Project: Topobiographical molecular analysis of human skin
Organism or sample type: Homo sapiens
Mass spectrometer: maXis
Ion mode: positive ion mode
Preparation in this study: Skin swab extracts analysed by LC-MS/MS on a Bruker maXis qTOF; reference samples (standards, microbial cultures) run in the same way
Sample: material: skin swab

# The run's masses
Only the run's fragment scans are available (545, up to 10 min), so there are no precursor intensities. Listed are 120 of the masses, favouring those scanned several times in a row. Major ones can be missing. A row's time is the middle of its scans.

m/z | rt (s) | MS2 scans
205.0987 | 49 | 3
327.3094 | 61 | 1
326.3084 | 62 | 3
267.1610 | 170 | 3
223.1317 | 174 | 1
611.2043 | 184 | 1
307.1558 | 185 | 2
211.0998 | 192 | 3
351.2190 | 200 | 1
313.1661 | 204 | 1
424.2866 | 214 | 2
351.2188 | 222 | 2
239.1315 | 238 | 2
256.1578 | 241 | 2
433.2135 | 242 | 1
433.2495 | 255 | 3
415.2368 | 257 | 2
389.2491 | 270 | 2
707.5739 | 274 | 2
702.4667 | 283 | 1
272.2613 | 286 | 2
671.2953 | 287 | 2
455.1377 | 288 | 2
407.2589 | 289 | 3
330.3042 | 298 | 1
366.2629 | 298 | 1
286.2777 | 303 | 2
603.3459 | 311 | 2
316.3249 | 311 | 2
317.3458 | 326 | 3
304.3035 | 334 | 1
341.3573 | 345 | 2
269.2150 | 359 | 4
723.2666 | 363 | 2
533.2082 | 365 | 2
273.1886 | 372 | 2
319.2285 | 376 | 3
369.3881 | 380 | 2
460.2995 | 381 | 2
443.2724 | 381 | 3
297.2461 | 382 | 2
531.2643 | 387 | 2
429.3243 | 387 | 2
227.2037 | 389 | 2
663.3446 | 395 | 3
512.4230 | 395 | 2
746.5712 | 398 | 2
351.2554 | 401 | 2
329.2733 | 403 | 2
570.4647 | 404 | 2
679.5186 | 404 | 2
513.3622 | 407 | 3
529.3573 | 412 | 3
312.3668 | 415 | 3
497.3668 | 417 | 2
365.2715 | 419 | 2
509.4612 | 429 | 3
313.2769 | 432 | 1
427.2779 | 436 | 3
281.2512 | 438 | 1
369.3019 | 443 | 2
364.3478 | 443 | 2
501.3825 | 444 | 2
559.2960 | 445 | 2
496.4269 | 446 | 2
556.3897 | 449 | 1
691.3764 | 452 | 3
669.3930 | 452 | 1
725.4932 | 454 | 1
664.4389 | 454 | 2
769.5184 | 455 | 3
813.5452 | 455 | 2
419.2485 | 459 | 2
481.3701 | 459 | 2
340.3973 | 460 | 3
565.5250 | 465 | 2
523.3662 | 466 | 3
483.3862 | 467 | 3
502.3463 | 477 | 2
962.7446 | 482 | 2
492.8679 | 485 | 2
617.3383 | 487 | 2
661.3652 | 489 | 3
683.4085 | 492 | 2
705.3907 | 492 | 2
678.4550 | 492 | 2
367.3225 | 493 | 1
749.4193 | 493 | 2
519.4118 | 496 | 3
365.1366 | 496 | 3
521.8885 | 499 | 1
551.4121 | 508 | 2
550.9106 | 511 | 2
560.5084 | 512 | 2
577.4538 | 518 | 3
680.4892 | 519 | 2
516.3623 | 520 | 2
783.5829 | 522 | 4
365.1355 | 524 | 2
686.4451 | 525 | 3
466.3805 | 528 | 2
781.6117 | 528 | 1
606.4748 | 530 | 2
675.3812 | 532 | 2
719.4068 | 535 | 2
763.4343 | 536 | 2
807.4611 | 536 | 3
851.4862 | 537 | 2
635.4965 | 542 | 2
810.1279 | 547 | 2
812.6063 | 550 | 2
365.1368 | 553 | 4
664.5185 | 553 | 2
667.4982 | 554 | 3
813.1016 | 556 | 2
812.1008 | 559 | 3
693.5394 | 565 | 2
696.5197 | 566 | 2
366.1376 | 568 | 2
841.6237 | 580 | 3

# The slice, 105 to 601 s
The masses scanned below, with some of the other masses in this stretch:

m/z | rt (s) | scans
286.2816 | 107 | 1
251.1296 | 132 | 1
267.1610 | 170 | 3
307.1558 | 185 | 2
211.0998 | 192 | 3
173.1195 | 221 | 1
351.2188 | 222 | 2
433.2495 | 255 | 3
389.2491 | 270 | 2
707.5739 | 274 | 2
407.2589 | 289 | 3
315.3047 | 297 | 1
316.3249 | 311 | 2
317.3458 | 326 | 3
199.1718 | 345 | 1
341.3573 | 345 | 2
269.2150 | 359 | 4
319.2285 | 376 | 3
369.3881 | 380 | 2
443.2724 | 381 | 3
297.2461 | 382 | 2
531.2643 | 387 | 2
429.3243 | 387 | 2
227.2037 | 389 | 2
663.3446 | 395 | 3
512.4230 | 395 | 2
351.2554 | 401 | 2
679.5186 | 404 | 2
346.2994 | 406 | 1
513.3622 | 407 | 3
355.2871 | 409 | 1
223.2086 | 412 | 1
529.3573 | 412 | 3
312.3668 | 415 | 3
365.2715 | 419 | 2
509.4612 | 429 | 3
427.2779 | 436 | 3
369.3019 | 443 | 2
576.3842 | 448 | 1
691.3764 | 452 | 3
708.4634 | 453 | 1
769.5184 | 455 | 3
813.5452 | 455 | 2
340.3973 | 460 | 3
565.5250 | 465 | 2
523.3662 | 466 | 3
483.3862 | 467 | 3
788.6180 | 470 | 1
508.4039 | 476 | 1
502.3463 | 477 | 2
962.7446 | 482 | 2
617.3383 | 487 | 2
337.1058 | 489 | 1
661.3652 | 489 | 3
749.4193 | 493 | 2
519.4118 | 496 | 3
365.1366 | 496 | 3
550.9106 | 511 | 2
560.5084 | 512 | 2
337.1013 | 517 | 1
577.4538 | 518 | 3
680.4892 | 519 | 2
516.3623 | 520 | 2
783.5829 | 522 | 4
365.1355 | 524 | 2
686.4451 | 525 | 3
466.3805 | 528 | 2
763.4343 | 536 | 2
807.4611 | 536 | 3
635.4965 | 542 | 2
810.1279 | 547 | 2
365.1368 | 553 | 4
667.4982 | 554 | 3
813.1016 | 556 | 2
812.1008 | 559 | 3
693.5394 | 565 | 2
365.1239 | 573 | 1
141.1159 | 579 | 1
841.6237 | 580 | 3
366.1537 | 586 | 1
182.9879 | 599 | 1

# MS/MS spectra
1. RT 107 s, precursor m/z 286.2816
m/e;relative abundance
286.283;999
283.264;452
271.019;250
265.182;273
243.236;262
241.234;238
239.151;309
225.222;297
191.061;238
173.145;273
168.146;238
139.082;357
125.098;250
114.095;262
Best ion formula, uncertain: C18H37O2+. What was isolated is the M+1 isotope of that ion.

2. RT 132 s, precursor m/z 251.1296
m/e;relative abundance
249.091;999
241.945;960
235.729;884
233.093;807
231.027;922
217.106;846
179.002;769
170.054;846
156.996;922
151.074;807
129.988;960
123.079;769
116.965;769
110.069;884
Best ion formula, uncertain: C14H19O4+. May be an in-source fragment.

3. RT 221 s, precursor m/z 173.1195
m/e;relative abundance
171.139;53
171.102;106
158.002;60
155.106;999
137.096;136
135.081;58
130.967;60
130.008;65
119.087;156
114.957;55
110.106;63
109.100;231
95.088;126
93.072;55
C9H17O3+; most likely C9H16O3 as [M+H]+. No structure assigned.
Candidates for C9H16O3 [M+H]+, with the chance of each: 4-oxononanoic acid, CCCCCC(=O)CCC(=O)O (19%) | 6-(2-hydroxybutyl)oxan-2-one, CCC(O)CC1CCCC(=O)O1 (6%) | something else (75%)
Fragment ions: 155.106 C9H15O2+ loss of H2O | 137.096 C9H13O+ loss of 2 H2O | 109.100 C8H13+ loss of CH2O2 + H2O

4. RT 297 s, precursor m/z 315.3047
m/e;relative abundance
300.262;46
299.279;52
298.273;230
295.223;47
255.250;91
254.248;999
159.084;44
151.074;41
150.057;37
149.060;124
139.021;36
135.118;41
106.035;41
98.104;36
C18H39N2O2+; most likely C18H38N2O2 as [M+H]+. No structure assigned.
Candidates for C18H38N2O2 [M+H]+, with the chance of each: N-[2-(2-hydroxyethylamino)ethyl]tetradecanamide, CCCCCCCCCCCCCC(=O)NCCNCCO (14%) | something else (86%)
Fragment ions: 298.273 C18H36NO2+ loss of NH3 | 254.248 C16H32NO+ loss of C2H7NO | 135.118 C10H15+

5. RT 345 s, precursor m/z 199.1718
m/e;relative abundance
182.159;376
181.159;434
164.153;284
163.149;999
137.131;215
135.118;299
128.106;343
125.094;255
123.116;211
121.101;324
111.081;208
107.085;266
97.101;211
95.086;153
Best ion formula, uncertain: C12H23O2+.
Candidates for C12H22O2 [M+H]+, with the chance of each: 7-Hexyloxepan-2-one, CCCCCCC1CCCCC(=O)O1 (10%) | 5-Dodecanolide, CCCCCCCC1CCCC(=O)O1 (7%) | 10-Methylundecan-5-olide, CC(C)CCCCC1CCCC(=O)O1 (4%) | something else (79%)
Fragment ions: 181.159 C12H21O+ loss of H2O | 163.149 C12H19+ loss of 2 H2O | 137.131 C10H17+ loss of C2H6O2 | 135.118 C10H15+ | 125.094 C8H13O+ loss of C4H10O | 123.116 C9H15+ loss of C3H8O2 | 121.101 C9H13+ | 111.081 C7H11O+ loss of C5H12O | 107.085 C8H11+ | 97.101 C7H13+ | 95.086 C7H11+

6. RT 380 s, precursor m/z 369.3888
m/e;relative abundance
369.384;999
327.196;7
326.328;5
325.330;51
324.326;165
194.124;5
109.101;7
Likely Stearamidopropyl dimethylamine, CCCCCCCCCCCCCCCCCC(=O)NCCCN(C)C or a close isomer (C23H48N2O, [M+H]+). Likely class: Fatty Acyls.
Fragment ions: 369.384 C23H49N2O+ (precursor) | 324.326 C21H42NO+ loss of C2H7N | 109.101 C8H13+

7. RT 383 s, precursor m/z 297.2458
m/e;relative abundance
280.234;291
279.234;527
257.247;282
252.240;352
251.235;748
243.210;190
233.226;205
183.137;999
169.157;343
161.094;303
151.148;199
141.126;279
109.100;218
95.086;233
The ion is C18H33O3+.
Fragment ions: 251.235 C17H31O+ loss of CH2O2 | 243.210 C18H27+ loss of 3 H2O | 233.226 C17H29+ loss of CH2O2 + H2O | 183.137 C11H19O2+ | 169.157 C11H21O+ | 161.094 C11H13O+ | 151.148 C11H19+ | 141.126 C9H17O+ | 109.100 C8H13+ | 95.086 C7H11+

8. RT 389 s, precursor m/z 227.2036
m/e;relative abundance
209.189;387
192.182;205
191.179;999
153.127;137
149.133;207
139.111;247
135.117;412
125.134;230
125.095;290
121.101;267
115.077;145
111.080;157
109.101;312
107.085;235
C14H27O2+; most likely C14H26O2 as [M+H]+. No structure assigned.
Fragment ions: 209.189 C14H25O+ loss of H2O | 191.179 C14H23+ loss of 2 H2O | 153.127 C10H17O+ loss of C4H10O | 149.133 C11H17+ | 139.111 C9H15O+ loss of C5H12O | 125.095 C8H13O+ | 121.101 C9H13+ | 111.080 C7H11O+ | 109.101 C8H13+ | 107.085 C8H11+

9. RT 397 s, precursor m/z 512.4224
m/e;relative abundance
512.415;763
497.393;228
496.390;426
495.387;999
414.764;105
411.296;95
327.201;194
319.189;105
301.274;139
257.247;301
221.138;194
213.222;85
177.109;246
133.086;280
[M+NH4]+ of C26H54O8; a weak lead is Dodecylheptaglycol, CCCCCCCCCCCCOCCOCCOCCOCCOCCOCCOCCO or something close to it.
Fragment ions: 512.415 C26H58NO8+ (precursor) | 495.387 C26H55O8+ loss of NH3 | 411.296 C20H43O8+ | 327.201 C14H31O8+ | 257.247 C16H33O2+ | 221.138 C10H21O5+ | 213.222 C14H29O+ | 133.086 C6H13O3+

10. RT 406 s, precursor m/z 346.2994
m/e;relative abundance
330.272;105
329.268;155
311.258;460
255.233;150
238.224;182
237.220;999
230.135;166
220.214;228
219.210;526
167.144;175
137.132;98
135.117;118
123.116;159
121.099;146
C19H40NO4+; most likely C19H36O4 as [M+NH4]+. No structure assigned.
Fragment ions: 329.268 C19H37O4+ loss of NH3 | 311.258 C19H35O3+ loss of H2O + NH3 | 255.233 C16H31O2+ loss of C3H9NO2 | 237.220 C16H29O+ | 219.210 C16H27+ | 137.132 C10H17+ | 135.117 C10H15+ | 123.116 C9H15+ | 121.099 C9H13+

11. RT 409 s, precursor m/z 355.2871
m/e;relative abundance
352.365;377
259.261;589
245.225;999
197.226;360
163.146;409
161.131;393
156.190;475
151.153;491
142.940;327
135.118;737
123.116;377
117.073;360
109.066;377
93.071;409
A weak lead: MG 18:2, C21H38O4, [M+H]+.
Fragment ions: 259.261 C16H35O2+ loss of C5H4O2 | 245.225 C18H29+ | 197.226 C14H29+ | 163.146 C12H19+ | 161.131 C12H17+ | 135.118 C10H15+ | 123.116 C9H15+ | 109.066 C7H9O+ | 93.071 C7H9+

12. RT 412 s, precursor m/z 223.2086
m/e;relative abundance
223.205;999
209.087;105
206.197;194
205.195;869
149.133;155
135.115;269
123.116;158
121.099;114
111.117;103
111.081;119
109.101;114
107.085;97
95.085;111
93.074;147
Best ion formula, uncertain: C15H27O+.
Candidates for C15H26O [M+H]+, with the chance of each: Bisabolol, CC(C)=CCCC(C)(O)C1CC=C(C)CC1 (26%) | nerolidol, C=CC(C)(O)CCC=C(C)CCC=C(C)C (4%) | something else (70%)
Fragment ions: 223.205 C15H27O+ (precursor) | 205.195 C15H25+ loss of H2O | 149.133 C11H17+ loss of C4H10O | 135.115 C10H15+ loss of C5H12O | 123.116 C9H15+ | 121.099 C9H13+ | 111.117 C8H15+ | 111.081 C7H11O+ | 109.101 C8H13+ | 107.085 C8H11+ | 95.085 C7H11+

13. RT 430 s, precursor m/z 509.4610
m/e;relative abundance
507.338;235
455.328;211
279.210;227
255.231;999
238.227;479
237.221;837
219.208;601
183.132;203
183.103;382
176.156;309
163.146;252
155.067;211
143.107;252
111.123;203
Best ion formula, uncertain: C32H61O4+. A better scan would help confirm this.

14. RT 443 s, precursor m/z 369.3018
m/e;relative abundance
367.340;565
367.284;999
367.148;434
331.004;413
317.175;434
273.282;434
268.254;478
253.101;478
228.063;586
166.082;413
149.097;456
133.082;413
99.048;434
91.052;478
Best ion formula, uncertain: C22H41O4+. A better scan would help confirm this.

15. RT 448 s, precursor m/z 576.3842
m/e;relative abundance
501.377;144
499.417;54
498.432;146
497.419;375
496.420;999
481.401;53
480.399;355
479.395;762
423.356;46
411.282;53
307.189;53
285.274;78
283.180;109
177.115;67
Best ion formula, uncertain: C26H58NO10S+.

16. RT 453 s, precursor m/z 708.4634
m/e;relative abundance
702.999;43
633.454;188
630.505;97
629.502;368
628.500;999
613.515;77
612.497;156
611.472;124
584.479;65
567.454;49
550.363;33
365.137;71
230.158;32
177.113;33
Best ion formula, uncertain: C34H71KNO11+. Another ion of the same compound would help confirm this.

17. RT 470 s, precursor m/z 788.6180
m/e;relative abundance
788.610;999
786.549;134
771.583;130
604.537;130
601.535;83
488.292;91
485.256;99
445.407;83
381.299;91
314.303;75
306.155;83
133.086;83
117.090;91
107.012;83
Best ion formula, uncertain: C44H87NO8P+. A better scan would help confirm this.
Fragment ions: 788.610 C44H87NO8P+ (precursor) | 771.583 C44H84O8P+ loss of NH3 | 445.407 C30H53O2+ | 381.299 C23H41O4+ | 314.303 C19H40NO2+ | 117.090 C6H13O2+

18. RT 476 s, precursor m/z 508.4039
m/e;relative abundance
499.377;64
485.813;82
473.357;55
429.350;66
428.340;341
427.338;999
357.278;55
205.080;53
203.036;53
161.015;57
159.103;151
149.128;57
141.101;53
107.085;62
Best ion formula, uncertain: C30H54NO5+. A better scan would help confirm this.
Fragment ions: 473.357 C30H49O4+ loss of H2O + NH3 | 429.350 C25H49O5+ loss of C5H5N | 427.338 C25H47O5+ loss of C5H7N | 107.085 C8H11+

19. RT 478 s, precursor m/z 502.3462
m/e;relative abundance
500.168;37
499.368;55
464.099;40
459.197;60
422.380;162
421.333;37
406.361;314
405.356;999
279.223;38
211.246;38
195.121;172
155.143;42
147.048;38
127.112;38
[M+NH4]+ of C23H48O8S; a weak lead is CCCCCCCCCCCCCCCOCCOCCOCCOCCOS(=O)(=O)O or something close to it.
Fragment ions: 405.356 C23H49O5+ loss of H3NO3S | 155.143 C10H19O+

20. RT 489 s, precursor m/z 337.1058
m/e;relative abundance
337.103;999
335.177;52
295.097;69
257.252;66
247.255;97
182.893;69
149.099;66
The ion is C18H18NaO5+. Another ion of the same compound would help confirm this.

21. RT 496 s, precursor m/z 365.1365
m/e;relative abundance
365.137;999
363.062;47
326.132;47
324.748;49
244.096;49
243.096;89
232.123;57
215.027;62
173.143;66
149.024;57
Best ion formula, uncertain: C20H22NaO5+. Another ion of the same compound would help confirm this.

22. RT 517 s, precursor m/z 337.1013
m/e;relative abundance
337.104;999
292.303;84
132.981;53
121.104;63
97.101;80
The ion is C18H18NaO5+. Another ion of the same compound would help confirm this.

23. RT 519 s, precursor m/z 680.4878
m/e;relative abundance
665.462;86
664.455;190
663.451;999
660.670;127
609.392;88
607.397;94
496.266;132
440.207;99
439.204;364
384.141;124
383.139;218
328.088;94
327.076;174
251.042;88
[M+NH4]+ of C42H63O4P, probably Tris(2,4-di-tert-butylphenyl)phosphate, CC(C)(C)c1ccc(OP(=O)(Oc2ccc(C(C)(C)C)cc2C(C)(C)C)Oc2ccc(C(C)(C)C)cc2C(C)(C)C)c(C(C)(C)C)c1.
Candidates for C42H63O4P [M+NH4]+, with the chance of each: Tris(2,4-di-tert-butylphenyl)phosphate, CC(C)(C)c1ccc(OP(=O)(Oc2ccc(C(C)(C)C)cc2C(C)(C)C)Oc2ccc(C(C)(C)C)cc2C(C)(C)C)c(C(C)(C)C)c1 (80%) | something else (20%)
Fragment ions: 663.451 C42H64O4P+ loss of NH3 | 439.204 C26H32O4P+ | 383.139 C22H24O4P+

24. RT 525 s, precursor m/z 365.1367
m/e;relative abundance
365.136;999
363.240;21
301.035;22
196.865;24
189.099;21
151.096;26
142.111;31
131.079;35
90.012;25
Best ion formula, uncertain: C20H22NaO5+. A better scan would help confirm this.

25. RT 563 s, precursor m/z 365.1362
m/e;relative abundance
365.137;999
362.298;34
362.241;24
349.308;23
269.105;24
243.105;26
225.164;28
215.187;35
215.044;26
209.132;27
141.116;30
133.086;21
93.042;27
Best ion formula, uncertain: C20H22NaO5+. A better scan would help confirm this.

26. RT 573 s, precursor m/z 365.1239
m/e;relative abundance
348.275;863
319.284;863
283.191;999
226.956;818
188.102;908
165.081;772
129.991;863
Best ion formula, uncertain: C16H22NaO8+. Another ion of the same compound would help confirm this.

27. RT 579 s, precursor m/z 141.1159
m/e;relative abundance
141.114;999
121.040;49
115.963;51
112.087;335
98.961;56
C6H13N4+; most likely C6H12N4 as [M+H]+. No structure assigned.
Candidates for C6H12N4 [M+H]+, with the chance of each: Methenamine, C1N2CN3CN1CN(C2)C3 (18%) | something else (82%)
Fragment ions: 141.114 C6H13N4+ (precursor) | 112.087 C5H10N3+ loss of CH3N

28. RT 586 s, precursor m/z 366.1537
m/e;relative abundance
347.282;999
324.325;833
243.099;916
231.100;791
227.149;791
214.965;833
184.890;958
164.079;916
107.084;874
Best ion formula, uncertain: C16H25NNaO7+. Another ion of the same compound would help confirm this.

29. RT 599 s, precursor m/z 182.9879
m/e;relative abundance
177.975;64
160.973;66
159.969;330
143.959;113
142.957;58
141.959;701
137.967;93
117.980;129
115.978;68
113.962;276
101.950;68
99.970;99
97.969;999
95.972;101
Reads as inorganic or metal-containing ion.

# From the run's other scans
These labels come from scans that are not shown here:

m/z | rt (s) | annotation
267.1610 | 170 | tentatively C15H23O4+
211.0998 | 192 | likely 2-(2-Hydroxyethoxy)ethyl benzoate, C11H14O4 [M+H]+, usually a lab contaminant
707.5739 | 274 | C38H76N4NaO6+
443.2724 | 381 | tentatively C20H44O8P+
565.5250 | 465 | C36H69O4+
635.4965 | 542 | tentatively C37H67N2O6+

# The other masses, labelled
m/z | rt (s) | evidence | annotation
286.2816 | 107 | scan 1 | perhaps an isotope peak of C18H37O2+
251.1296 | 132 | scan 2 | tentatively C14H19O4+
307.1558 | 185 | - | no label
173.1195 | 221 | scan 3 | probably C9H16O3 [M+H]+
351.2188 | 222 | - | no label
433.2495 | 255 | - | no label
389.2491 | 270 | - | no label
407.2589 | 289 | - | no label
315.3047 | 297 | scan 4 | probably C18H38N2O2 [M+H]+
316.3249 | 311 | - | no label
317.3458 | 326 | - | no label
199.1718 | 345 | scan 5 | tentatively C12H23O2+
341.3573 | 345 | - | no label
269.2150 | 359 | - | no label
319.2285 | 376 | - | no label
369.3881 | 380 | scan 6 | likely Stearamidopropyl dimethylamine or an isomer, C23H48N2O [M+H]+, usually a lab contaminant
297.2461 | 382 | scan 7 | C18H33O3+
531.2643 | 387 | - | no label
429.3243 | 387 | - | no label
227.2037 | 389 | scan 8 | probably C14H26O2 [M+H]+
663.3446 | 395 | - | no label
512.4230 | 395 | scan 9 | tentatively Dodecylheptaglycol or an isomer, C26H54O8 [M+NH4]+, usually a lab contaminant
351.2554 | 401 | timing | probably [M+Na]+ of the molecule that gives 346.2994 (C19H36O4)
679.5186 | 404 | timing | probably [2M+Na]+ of the molecule that gives 346.2994 (C19H36O4)
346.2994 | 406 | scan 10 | probably C19H36O4 [M+NH4]+
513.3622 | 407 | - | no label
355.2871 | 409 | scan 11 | tentatively MG 18:2, C21H38O4 [M+H]+
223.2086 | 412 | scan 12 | tentatively C15H27O+
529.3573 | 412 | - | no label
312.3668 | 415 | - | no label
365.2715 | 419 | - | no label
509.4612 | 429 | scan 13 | tentatively C32H61O4+
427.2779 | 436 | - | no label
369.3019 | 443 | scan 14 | tentatively C22H41O4+
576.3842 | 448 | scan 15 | tentatively C26H58NO10S+, in a PEG-type series, so probably a contaminant
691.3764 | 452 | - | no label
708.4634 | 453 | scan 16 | tentatively C34H71KNO11+, in a PEG-type series, so probably a contaminant
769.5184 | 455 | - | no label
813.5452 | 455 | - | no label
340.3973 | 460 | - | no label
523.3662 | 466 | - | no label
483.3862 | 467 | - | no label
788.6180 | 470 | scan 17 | tentatively C44H87NO8P+
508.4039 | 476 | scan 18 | tentatively C30H54NO5+
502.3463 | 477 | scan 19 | tentatively CCCCCCCCCCCCCCCOCCOCCOCCOCCOS(=O)(=O)O or an isomer, C23H48O8S [M+NH4]+, usually a lab contaminant
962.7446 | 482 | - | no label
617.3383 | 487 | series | likely a PEG-type polymer or detergent, one of a series with steps of C2H4O
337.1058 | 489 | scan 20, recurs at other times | probably C18H18NaO5+ (perhaps background, or a peak's tail)
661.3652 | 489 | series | likely a PEG-type polymer or detergent, one of a series with steps of C2H4O
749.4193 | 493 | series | likely a PEG-type polymer or detergent, one of a series with steps of C2H4O
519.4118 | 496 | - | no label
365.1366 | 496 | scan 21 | tentatively C20H22NaO5+
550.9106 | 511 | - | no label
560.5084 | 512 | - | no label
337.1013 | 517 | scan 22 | probably C18H18NaO5+
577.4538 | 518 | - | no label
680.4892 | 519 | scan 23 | likely Tris(2,4-di-tert-butylphenyl)phosphate, C42H63O4P [M+NH4]+, usually a lab contaminant
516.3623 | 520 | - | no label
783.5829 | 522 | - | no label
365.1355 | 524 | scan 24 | tentatively C20H22NaO5+
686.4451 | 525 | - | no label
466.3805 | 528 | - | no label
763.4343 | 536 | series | likely a PEG-type polymer or detergent, one of a series with steps of C2H4O
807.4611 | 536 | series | likely a PEG-type polymer or detergent, one of a series with steps of C2H4O
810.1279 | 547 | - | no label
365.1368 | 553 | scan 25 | tentatively C20H22NaO5+
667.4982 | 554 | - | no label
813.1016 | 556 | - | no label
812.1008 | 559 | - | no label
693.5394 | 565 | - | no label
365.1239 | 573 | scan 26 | tentatively C16H22NaO8+
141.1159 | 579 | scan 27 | probably C6H12N4 [M+H]+
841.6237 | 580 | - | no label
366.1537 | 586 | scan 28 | tentatively C16H25NNaO7+
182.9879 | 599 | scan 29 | probably an inorganic or metal-containing ion

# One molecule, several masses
- At 406 s, 3 masses probably come from one molecule, C19H36O4: 346.2994 [M+NH4]+, 351.2554 [M+Na]+ and 679.5186 [2M+Na]+.